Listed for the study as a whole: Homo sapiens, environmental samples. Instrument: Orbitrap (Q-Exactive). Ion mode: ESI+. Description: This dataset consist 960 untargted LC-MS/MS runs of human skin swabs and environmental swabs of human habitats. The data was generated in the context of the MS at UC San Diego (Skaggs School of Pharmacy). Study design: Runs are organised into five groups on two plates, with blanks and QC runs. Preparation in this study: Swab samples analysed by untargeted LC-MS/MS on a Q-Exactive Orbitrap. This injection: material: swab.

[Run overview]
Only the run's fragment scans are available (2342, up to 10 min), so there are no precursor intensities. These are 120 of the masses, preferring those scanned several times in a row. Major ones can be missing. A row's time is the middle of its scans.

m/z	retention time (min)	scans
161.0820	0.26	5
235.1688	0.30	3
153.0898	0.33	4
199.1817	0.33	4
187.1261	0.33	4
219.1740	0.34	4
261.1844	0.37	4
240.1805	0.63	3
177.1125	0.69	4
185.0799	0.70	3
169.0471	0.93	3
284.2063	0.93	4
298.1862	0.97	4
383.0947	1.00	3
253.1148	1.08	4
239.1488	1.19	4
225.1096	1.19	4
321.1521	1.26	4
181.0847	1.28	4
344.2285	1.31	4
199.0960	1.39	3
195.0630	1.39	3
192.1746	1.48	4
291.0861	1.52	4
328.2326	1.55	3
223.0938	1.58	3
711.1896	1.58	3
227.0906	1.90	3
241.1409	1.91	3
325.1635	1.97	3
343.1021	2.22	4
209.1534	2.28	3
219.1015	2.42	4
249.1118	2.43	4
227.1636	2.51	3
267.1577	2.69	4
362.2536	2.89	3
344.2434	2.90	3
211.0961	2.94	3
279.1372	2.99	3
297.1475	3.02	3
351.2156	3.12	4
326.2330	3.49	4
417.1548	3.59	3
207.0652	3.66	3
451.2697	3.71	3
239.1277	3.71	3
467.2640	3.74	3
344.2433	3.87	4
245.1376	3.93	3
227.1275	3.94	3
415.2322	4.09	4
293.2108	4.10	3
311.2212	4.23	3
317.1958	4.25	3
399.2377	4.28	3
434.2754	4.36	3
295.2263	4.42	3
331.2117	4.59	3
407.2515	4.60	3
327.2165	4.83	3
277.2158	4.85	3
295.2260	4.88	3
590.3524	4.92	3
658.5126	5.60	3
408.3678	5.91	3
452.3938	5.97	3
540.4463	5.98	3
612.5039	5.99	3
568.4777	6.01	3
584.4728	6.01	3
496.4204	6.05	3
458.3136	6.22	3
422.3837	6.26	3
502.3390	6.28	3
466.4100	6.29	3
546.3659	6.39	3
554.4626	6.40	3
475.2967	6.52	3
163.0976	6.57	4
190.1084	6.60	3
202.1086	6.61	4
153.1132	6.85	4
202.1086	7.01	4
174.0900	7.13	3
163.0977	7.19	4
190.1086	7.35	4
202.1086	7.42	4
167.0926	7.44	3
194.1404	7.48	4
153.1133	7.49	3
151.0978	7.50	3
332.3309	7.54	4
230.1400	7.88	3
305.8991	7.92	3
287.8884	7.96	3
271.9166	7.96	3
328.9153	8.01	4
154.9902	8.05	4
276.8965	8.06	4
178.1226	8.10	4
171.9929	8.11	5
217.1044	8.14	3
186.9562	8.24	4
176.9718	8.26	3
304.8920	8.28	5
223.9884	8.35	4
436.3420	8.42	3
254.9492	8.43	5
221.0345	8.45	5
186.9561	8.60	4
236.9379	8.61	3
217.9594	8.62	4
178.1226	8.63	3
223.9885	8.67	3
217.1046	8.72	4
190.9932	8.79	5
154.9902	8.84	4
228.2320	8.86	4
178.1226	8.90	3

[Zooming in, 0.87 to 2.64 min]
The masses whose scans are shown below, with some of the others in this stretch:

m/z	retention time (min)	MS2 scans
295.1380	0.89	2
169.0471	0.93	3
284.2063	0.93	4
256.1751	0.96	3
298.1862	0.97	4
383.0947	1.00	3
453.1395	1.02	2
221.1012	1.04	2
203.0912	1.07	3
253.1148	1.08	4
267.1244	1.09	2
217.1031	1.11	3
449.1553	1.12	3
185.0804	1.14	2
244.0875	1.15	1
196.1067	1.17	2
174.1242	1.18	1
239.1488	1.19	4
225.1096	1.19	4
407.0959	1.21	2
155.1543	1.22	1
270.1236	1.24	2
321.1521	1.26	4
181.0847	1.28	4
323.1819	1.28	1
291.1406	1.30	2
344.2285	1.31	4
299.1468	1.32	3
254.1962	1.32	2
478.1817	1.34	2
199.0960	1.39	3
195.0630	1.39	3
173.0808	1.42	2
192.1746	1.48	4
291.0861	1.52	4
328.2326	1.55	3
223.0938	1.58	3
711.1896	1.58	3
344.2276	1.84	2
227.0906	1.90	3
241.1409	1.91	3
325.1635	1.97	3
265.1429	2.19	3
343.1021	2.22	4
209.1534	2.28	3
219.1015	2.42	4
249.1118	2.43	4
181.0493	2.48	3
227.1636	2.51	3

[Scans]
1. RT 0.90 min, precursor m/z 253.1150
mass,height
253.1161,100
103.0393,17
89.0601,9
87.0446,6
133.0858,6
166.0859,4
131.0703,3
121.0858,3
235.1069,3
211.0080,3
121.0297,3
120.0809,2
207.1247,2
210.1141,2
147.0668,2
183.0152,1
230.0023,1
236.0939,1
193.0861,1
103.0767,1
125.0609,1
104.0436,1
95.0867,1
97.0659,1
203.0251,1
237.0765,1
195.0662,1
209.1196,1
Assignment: Small ions: 131.0703 C6H11O3+, 121.0858 C5H13O3+, 103.0393 C4H7O3+, 89.0601 C4H9O2+, 87.0446 C4H7O2+. Often a marker: 89.0601 (polyethylene glycol unit); isomers are possible. Formula: undetermined. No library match.

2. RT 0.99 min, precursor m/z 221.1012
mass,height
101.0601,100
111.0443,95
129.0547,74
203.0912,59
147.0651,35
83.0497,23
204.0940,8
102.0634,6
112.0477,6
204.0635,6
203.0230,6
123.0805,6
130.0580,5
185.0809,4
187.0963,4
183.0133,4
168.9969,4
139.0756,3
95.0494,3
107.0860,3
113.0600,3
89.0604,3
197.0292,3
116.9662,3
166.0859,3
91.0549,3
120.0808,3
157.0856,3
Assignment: Ion C9H17O6+, likely [M+H]+ of C9H16O6; structure open.
Chance of each structure for C9H16O6 [M+H]+:
- 6-(2,3-dihydroxypropoxy)-6-oxohexanoic acid, O=C(O)CCCCC(=O)OCC(O)CO, p=0.16
- 6-(1,3-dihydroxypropan-2-yloxy)-6-oxohexanoic acid, O=C(O)CCCCC(=O)OC(CO)CO, p=0.04
- not listed, p=0.80
Annotated peaks:
- 203.0912: C9H15O5+ loss of H2O
- 185.0809: C9H13O4+ loss of 2 H2O
- 147.0651: C6H11O4+ loss of C3H6O2
- 129.0547: C6H9O3+ loss of C3H8O3
- 123.0805: C8H11O+
- 111.0443: C6H7O2+
- 101.0601: C5H9O2+
- 83.0497: C5H7O+

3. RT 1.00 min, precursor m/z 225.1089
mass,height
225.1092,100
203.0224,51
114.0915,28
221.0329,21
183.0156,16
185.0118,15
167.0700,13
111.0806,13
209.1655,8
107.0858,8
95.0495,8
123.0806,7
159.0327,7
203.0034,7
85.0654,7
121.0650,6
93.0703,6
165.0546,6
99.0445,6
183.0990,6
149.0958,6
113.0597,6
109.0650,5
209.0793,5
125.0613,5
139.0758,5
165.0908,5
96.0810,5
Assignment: Ion C10H18NaO4+, likely [M+Na]+ of C10H18O4; structure open.

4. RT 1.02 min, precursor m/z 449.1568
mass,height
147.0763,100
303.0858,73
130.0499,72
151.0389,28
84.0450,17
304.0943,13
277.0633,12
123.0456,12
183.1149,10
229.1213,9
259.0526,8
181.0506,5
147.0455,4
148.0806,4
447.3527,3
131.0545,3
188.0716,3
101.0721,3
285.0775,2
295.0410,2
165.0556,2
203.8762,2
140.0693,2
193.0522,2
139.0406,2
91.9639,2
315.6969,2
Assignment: Ion C21H25N2O9+, likely [M+H]+ of C21H24N2O9; structure open.
Chance of each structure for C21H24N2O9 [M+H]+:
- NC(=O)CCC(NCc1c(O)cc(O)c2c1OC(c1ccc(O)c(O)c1)C(O)C2)C(=O)O (in silico), p=0.15
- not listed, p=0.85
Annotated peaks:
- 304.0943: C16H16O6+•
- 303.0858: C16H15O6+
- 181.0506: C9H9O4+
- 151.0389: C8H7O3+
- 147.0763: C5H11N2O3+
- 130.0499: C5H8NO3+
- 84.0450: C4H6NO+

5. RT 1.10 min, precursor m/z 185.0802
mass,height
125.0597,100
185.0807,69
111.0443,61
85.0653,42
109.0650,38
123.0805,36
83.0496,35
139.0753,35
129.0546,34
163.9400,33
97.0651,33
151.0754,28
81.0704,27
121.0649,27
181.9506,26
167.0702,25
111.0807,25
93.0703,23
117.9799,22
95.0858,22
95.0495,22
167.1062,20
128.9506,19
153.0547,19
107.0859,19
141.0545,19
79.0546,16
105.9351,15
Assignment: Ion C9H13O4+, likely [M+H]+ of C9H12O4; structure open.
Chance of each structure for C9H12O4 [M+H]+:
- Vanylglycol, COc1cc(C(O)CO)ccc1O, p=0.17
- 9,10-dimethyl-2,4,7-trioxatricyclo[4.3.1.03,8]decan-5-one, CC1C2OC3C(OC2=O)OC1C3C, p=0.03
- not listed, p=0.80
Annotated peaks:
- 185.0807: precursor
- 167.0702: C9H11O3+ loss of H2O
- 153.0547: C8H9O3+ loss of CH4O
- 141.0545: C7H9O3+ loss of C2H4O
- 139.0753: C8H11O2+ loss of CH2O2
- 129.0546: C6H9O3+ loss of C3H4O
- 125.0597: C7H9O2+ loss of C2H4O2
- 123.0805: C8H11O+ loss of CH2O3
- 121.0649: C8H9O+ loss of CH2O2 + H2O
- 111.0807: C7H11O+ loss of C2H2O3
- 111.0443: C6H7O2+ loss of C3H6O2
- 109.0650: C7H9O+ loss of C2H4O3
- 107.0859: C8H11+ loss of CH2O4
- 97.0651: C6H9O+ loss of C3H4O3
- 95.0858: C7H11+ loss of C2H2O4
- 95.0495: C6H7O+ loss of C3H6O3
- 93.0703: C7H9+ loss of C2H4O4
- 85.0653: C5H9O+
- 83.0496: C5H7O+
- 81.0704: C6H9+
- 79.0546: C6H7+

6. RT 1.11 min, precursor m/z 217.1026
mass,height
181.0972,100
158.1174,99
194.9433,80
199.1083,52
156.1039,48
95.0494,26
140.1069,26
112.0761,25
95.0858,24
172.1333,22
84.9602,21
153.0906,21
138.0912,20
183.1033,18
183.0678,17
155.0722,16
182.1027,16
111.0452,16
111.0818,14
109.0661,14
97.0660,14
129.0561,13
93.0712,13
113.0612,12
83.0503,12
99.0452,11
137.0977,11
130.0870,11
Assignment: Small ions: 130.0870 C6H12NO2+, 112.0761 C6H10NO+, 95.0858 C7H11+, 95.0494 C6H7O+. Formula: undetermined. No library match.

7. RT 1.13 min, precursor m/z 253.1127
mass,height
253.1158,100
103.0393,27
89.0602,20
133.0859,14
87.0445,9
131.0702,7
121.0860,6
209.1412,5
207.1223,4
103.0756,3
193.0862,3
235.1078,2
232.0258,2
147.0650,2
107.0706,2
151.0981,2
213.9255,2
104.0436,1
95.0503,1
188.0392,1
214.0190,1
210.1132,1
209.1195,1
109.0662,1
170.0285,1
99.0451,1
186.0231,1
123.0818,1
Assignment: Small ions: 151.0981 C7H11N4+, 107.0706 C4H11O3+, 103.0756 C5H11O2+, 103.0393 C4H7O3+, 89.0602 C4H9O2+, 87.0445 C4H7O2+. Often a marker: 89.0602 (polyethylene glycol unit); isomers are possible. Formula: undetermined. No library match.

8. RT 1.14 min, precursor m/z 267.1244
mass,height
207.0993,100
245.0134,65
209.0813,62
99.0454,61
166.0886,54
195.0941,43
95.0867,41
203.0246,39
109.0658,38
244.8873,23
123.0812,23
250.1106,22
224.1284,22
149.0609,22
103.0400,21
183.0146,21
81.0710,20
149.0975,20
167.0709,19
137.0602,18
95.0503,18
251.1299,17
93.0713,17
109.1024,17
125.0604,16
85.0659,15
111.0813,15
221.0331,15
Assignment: Small ions: 167.0709 C9H11O3+, 137.0602 C8H9O2+, 125.0604 C7H9O2+, 123.0812 C8H11O+, 111.0813 C7H11O+. Formula: undetermined. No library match.

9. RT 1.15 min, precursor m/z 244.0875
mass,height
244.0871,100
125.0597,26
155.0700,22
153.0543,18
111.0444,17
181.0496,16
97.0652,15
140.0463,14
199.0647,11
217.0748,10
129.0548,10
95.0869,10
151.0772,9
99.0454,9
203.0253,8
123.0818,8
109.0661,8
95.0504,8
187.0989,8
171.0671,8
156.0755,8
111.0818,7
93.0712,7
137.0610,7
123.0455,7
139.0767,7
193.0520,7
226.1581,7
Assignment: Formula: undetermined. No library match.

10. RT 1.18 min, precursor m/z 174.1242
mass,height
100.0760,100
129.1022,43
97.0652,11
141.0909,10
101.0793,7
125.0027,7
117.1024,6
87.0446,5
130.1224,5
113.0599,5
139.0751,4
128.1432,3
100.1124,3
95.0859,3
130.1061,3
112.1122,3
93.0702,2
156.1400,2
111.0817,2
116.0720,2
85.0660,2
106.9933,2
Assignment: Mass differences fit CH3NO to 129.1022. Small ions: 129.1022 C6H13N2O+, 117.1024 C5H13N2O+, 100.0760 C5H10NO+, 97.0652 C6H9O+. Candidate ion formulas, none certain: C7H16N3O2+, score 0.16. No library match.

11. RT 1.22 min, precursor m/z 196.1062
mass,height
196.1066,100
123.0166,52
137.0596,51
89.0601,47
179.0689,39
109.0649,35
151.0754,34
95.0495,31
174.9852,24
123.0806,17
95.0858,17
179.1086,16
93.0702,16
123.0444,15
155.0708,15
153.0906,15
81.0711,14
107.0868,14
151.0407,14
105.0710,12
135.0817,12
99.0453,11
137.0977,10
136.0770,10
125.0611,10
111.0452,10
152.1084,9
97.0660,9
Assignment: Small ions: 89.0601 C4H9O2+. Often a marker: 89.0601 (polyethylene glycol unit); isomers are possible. Formula: undetermined. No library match.

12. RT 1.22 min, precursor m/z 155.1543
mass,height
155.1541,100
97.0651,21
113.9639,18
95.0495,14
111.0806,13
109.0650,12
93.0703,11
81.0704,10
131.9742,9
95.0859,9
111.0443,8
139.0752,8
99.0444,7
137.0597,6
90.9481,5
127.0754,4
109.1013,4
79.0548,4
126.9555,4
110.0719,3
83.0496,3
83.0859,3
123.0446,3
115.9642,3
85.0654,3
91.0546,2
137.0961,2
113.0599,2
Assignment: Small ions: 109.1013 C8H13+, 95.0859 C7H11+, 83.0859 C6H11+, 81.0704 C6H9+. Formula: undetermined. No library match.

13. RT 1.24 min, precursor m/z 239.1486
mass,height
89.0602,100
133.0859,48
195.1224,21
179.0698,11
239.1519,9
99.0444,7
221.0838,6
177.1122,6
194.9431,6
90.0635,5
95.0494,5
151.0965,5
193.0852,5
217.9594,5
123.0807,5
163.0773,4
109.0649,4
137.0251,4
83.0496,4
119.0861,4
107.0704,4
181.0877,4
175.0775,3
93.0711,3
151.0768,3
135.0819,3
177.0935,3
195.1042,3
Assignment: The ion is C10H23O6+. May be an in-source fragment.
Annotated peaks:
- 239.1519: precursor
- 195.1224: C8H19O5+ loss of C2H4O
- 177.1122: C8H17O4+ loss of C2H6O2
- 151.0965: C6H15O4+ loss of C4H8O2
- 123.0807: C8H11O+
- 109.0649: C7H9O+
- 99.0444: C5H7O2+
- 95.0494: C6H7O+
- 89.0602: C4H9O2+

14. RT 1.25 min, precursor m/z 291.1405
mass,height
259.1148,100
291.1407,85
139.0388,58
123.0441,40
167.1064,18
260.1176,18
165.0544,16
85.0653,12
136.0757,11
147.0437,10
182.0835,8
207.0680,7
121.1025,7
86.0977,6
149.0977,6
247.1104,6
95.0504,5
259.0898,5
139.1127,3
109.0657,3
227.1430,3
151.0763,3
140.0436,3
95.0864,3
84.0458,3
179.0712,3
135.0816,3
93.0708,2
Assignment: Mass differences fit CH4O to 259.1148. Small ions: 123.0441 C7H7O2+, 85.0653 C5H9O+. Formula: undetermined. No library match.

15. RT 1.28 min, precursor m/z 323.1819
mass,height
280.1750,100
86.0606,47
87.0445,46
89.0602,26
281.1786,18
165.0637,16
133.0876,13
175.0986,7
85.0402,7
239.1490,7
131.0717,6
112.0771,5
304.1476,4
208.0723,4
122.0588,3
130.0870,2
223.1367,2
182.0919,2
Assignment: Small ions: 89.0602 C4H9O2+, 87.0445 C4H7O2+, 86.0606 C4H8NO+, 85.0402 C3H5N2O+. Often a marker: 89.0602 (polyethylene glycol unit); isomers are possible. Formula: undetermined. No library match.

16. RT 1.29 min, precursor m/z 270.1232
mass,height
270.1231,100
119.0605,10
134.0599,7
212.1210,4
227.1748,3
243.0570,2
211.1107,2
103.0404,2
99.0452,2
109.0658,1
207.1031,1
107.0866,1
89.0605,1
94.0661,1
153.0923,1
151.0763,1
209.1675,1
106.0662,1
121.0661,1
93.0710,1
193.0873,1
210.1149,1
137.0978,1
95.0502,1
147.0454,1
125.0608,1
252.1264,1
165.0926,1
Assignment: Ion C15H16N3O2+, likely [M+H]+ of C15H15N3O2; structure open.
Annotated peaks:
- 270.1231: precursor
- 211.1107: C13H13N3+•
- 151.0763: C9H11O2+
- 134.0599: C8H8NO+
- 125.0608: C7H9O2+
- 119.0605: C7H7N2+
- 109.0658: C7H9O+
- 107.0866: C8H11+
- 106.0662: C7H8N+
- 99.0452: C5H7O2+
- 95.0502: C6H7O+
- 94.0661: C6H8N+
- 93.0710: C7H9+

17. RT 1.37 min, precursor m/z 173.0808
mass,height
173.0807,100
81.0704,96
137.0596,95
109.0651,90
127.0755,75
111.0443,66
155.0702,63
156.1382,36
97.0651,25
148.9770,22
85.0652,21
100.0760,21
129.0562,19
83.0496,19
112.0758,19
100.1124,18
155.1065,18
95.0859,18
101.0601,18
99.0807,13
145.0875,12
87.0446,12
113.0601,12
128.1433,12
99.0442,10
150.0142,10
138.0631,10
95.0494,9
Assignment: The ion is C8H13O4+.
Annotated peaks:
- 173.0807: precursor
- 155.0702: C8H11O3+ loss of H2O
- 137.0596: C8H9O2+ loss of 2 H2O
- 127.0755: C7H11O2+ loss of CH2O2
- 113.0601: C6H9O2+ loss of C2H4O2
- 111.0443: C6H7O2+ loss of C2H6O2
- 109.0651: C7H9O+ loss of CH2O2 + H2O
- 101.0601: C5H9O2+ loss of C3H4O2
- 99.0807: C6H11O+ loss of C2H2O3
- 99.0442: C5H7O2+ loss of C3H6O2
- 97.0651: C6H9O+ loss of C2H4O3
- 95.0859: C7H11+ loss of CH2O4
- 95.0494: C6H7O+ loss of C2H6O3
- 87.0446: C4H7O2+ loss of C4H6O2
- 85.0652: C5H9O+ loss of C3H4O3
- 83.0496: C5H7O+ loss of C3H6O3
- 81.0704: C6H9+ loss of C2H4O4

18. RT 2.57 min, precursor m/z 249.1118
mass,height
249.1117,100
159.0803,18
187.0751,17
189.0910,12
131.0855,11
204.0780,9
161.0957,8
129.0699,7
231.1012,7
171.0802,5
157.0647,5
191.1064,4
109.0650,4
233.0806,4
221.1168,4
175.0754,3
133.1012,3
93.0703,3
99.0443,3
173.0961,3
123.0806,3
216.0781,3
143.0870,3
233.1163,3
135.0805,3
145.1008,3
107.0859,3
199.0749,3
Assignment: The ion is C14H17O4+.
Annotated peaks:
- 249.1117: precursor
- 233.0806: C13H13O4+ loss of CH4
- 231.1012: C14H15O3+ loss of H2O
- 221.1168: C13H17O3+ loss of CO
- 216.0781: C13H12O3+•
- 204.0780: C12H12O3+•
- 199.0749: C13H11O2+
- 191.1064: C12H15O2+ loss of C2H2O2
- 189.0910: C12H13O2+ loss of C2H4O2
- 187.0751: C12H11O2+ loss of C2H6O2
- 175.0754: C11H11O2+ loss of C3H6O2
- 173.0961: C12H13O+ loss of C2H4O3
- 171.0802: C12H11O+ loss of C2H6O3
- 161.0957: C11H13O+ loss of C3H4O3
- 159.0803: C11H11O+ loss of C3H6O3
- 157.0647: C11H9O+ loss of C3H8O3
- 145.1008: C11H13+
- 135.0805: C9H11O+
- 131.0855: C10H11+
- 129.0699: C10H9+
- 123.0806: C8H11O+
- 109.0650: C7H9O+
- 107.0859: C8H11+
- 99.0443: C5H7O2+
- 93.0703: C7H9+

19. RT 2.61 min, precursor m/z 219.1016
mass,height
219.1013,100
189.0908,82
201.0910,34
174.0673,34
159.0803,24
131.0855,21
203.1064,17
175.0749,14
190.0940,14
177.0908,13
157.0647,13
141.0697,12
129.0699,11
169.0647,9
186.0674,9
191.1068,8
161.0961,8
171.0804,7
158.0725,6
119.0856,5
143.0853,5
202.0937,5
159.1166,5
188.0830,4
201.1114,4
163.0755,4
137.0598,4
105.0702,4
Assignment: The ion is C13H15O3+.
Annotated peaks:
- 219.1013: precursor
- 201.0910: C13H13O2+ loss of H2O
- 191.1068: C12H15O2+ loss of CO
- 189.0908: C12H13O2+ loss of CH2O
- 186.0674: C12H10O2+•
- 177.0908: C11H13O2+ loss of C2H2O
- 175.0749: C11H11O2+ loss of C2H4O
- 174.0673: C11H10O2+•
- 171.0804: C12H11O+ loss of CH4O2
- 169.0647: C12H9O+
- 163.0755: C10H11O2+ loss of C3H4O
- 161.0961: C11H13O+ loss of C2H2O2
- 159.0803: C11H11O+ loss of C2H4O2
- 157.0647: C11H9O+ loss of C2H6O2
- 143.0853: C11H11+ loss of C2H4O3
- 141.0697: C11H9+ loss of C2H6O3
- 137.0598: C8H9O2+ loss of C5H6O
- 131.0855: C10H11+ loss of C3H4O3
- 129.0699: C10H9+ loss of C3H6O3
- 119.0856: C9H11+
- 105.0702: C8H9+

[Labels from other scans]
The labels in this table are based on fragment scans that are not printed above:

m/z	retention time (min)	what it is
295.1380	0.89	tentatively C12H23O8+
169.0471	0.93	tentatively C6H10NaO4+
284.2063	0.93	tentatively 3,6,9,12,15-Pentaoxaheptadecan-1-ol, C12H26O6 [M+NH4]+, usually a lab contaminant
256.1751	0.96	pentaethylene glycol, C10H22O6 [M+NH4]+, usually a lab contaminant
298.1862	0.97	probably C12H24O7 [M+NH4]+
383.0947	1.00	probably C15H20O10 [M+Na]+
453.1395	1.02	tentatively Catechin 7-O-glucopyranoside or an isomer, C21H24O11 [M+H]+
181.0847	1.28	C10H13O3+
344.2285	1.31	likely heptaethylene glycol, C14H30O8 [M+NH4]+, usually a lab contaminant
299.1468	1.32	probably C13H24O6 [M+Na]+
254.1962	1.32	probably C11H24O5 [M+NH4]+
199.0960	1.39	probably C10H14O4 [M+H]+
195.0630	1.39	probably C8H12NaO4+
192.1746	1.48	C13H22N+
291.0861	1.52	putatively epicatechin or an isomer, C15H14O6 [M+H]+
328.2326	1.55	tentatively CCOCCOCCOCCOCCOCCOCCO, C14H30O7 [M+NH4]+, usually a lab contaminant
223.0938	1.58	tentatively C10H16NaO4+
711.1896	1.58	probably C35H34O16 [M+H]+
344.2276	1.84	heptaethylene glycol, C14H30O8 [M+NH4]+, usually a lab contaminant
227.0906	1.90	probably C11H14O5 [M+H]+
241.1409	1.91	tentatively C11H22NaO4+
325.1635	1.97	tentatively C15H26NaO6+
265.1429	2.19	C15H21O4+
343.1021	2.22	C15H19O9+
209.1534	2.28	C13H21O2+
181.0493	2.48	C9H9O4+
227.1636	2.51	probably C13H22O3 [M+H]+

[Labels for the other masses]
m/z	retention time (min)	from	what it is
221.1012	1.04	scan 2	probably C9H16O6 [M+H]+
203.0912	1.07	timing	probably [M+H-H2O]+ of the molecule that gives 221.1012 (C9H16O6)
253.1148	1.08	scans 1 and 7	unknown
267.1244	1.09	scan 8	unknown
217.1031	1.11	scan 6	unknown
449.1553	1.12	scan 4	probably C21H24N2O9 [M+H]+
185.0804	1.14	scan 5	probably C9H12O4 [M+H]+
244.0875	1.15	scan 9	unknown
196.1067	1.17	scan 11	unknown
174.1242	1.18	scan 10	unknown
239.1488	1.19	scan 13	C10H23O6+
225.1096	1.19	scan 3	probably C10H18O4 [M+Na]+
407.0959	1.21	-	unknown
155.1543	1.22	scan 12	unknown
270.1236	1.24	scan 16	probably C15H15N3O2 [M+H]+
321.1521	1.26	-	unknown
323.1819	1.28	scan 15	unknown
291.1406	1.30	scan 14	unknown
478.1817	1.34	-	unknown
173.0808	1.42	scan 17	C8H13O4+
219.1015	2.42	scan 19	C13H15O3+
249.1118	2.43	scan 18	C14H17O4+

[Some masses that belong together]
- At 1.04 min, 2 masses probably come from one molecule, C9H16O6: 221.1012 [M+H]+ and 203.0912 [M+H-H2O]+.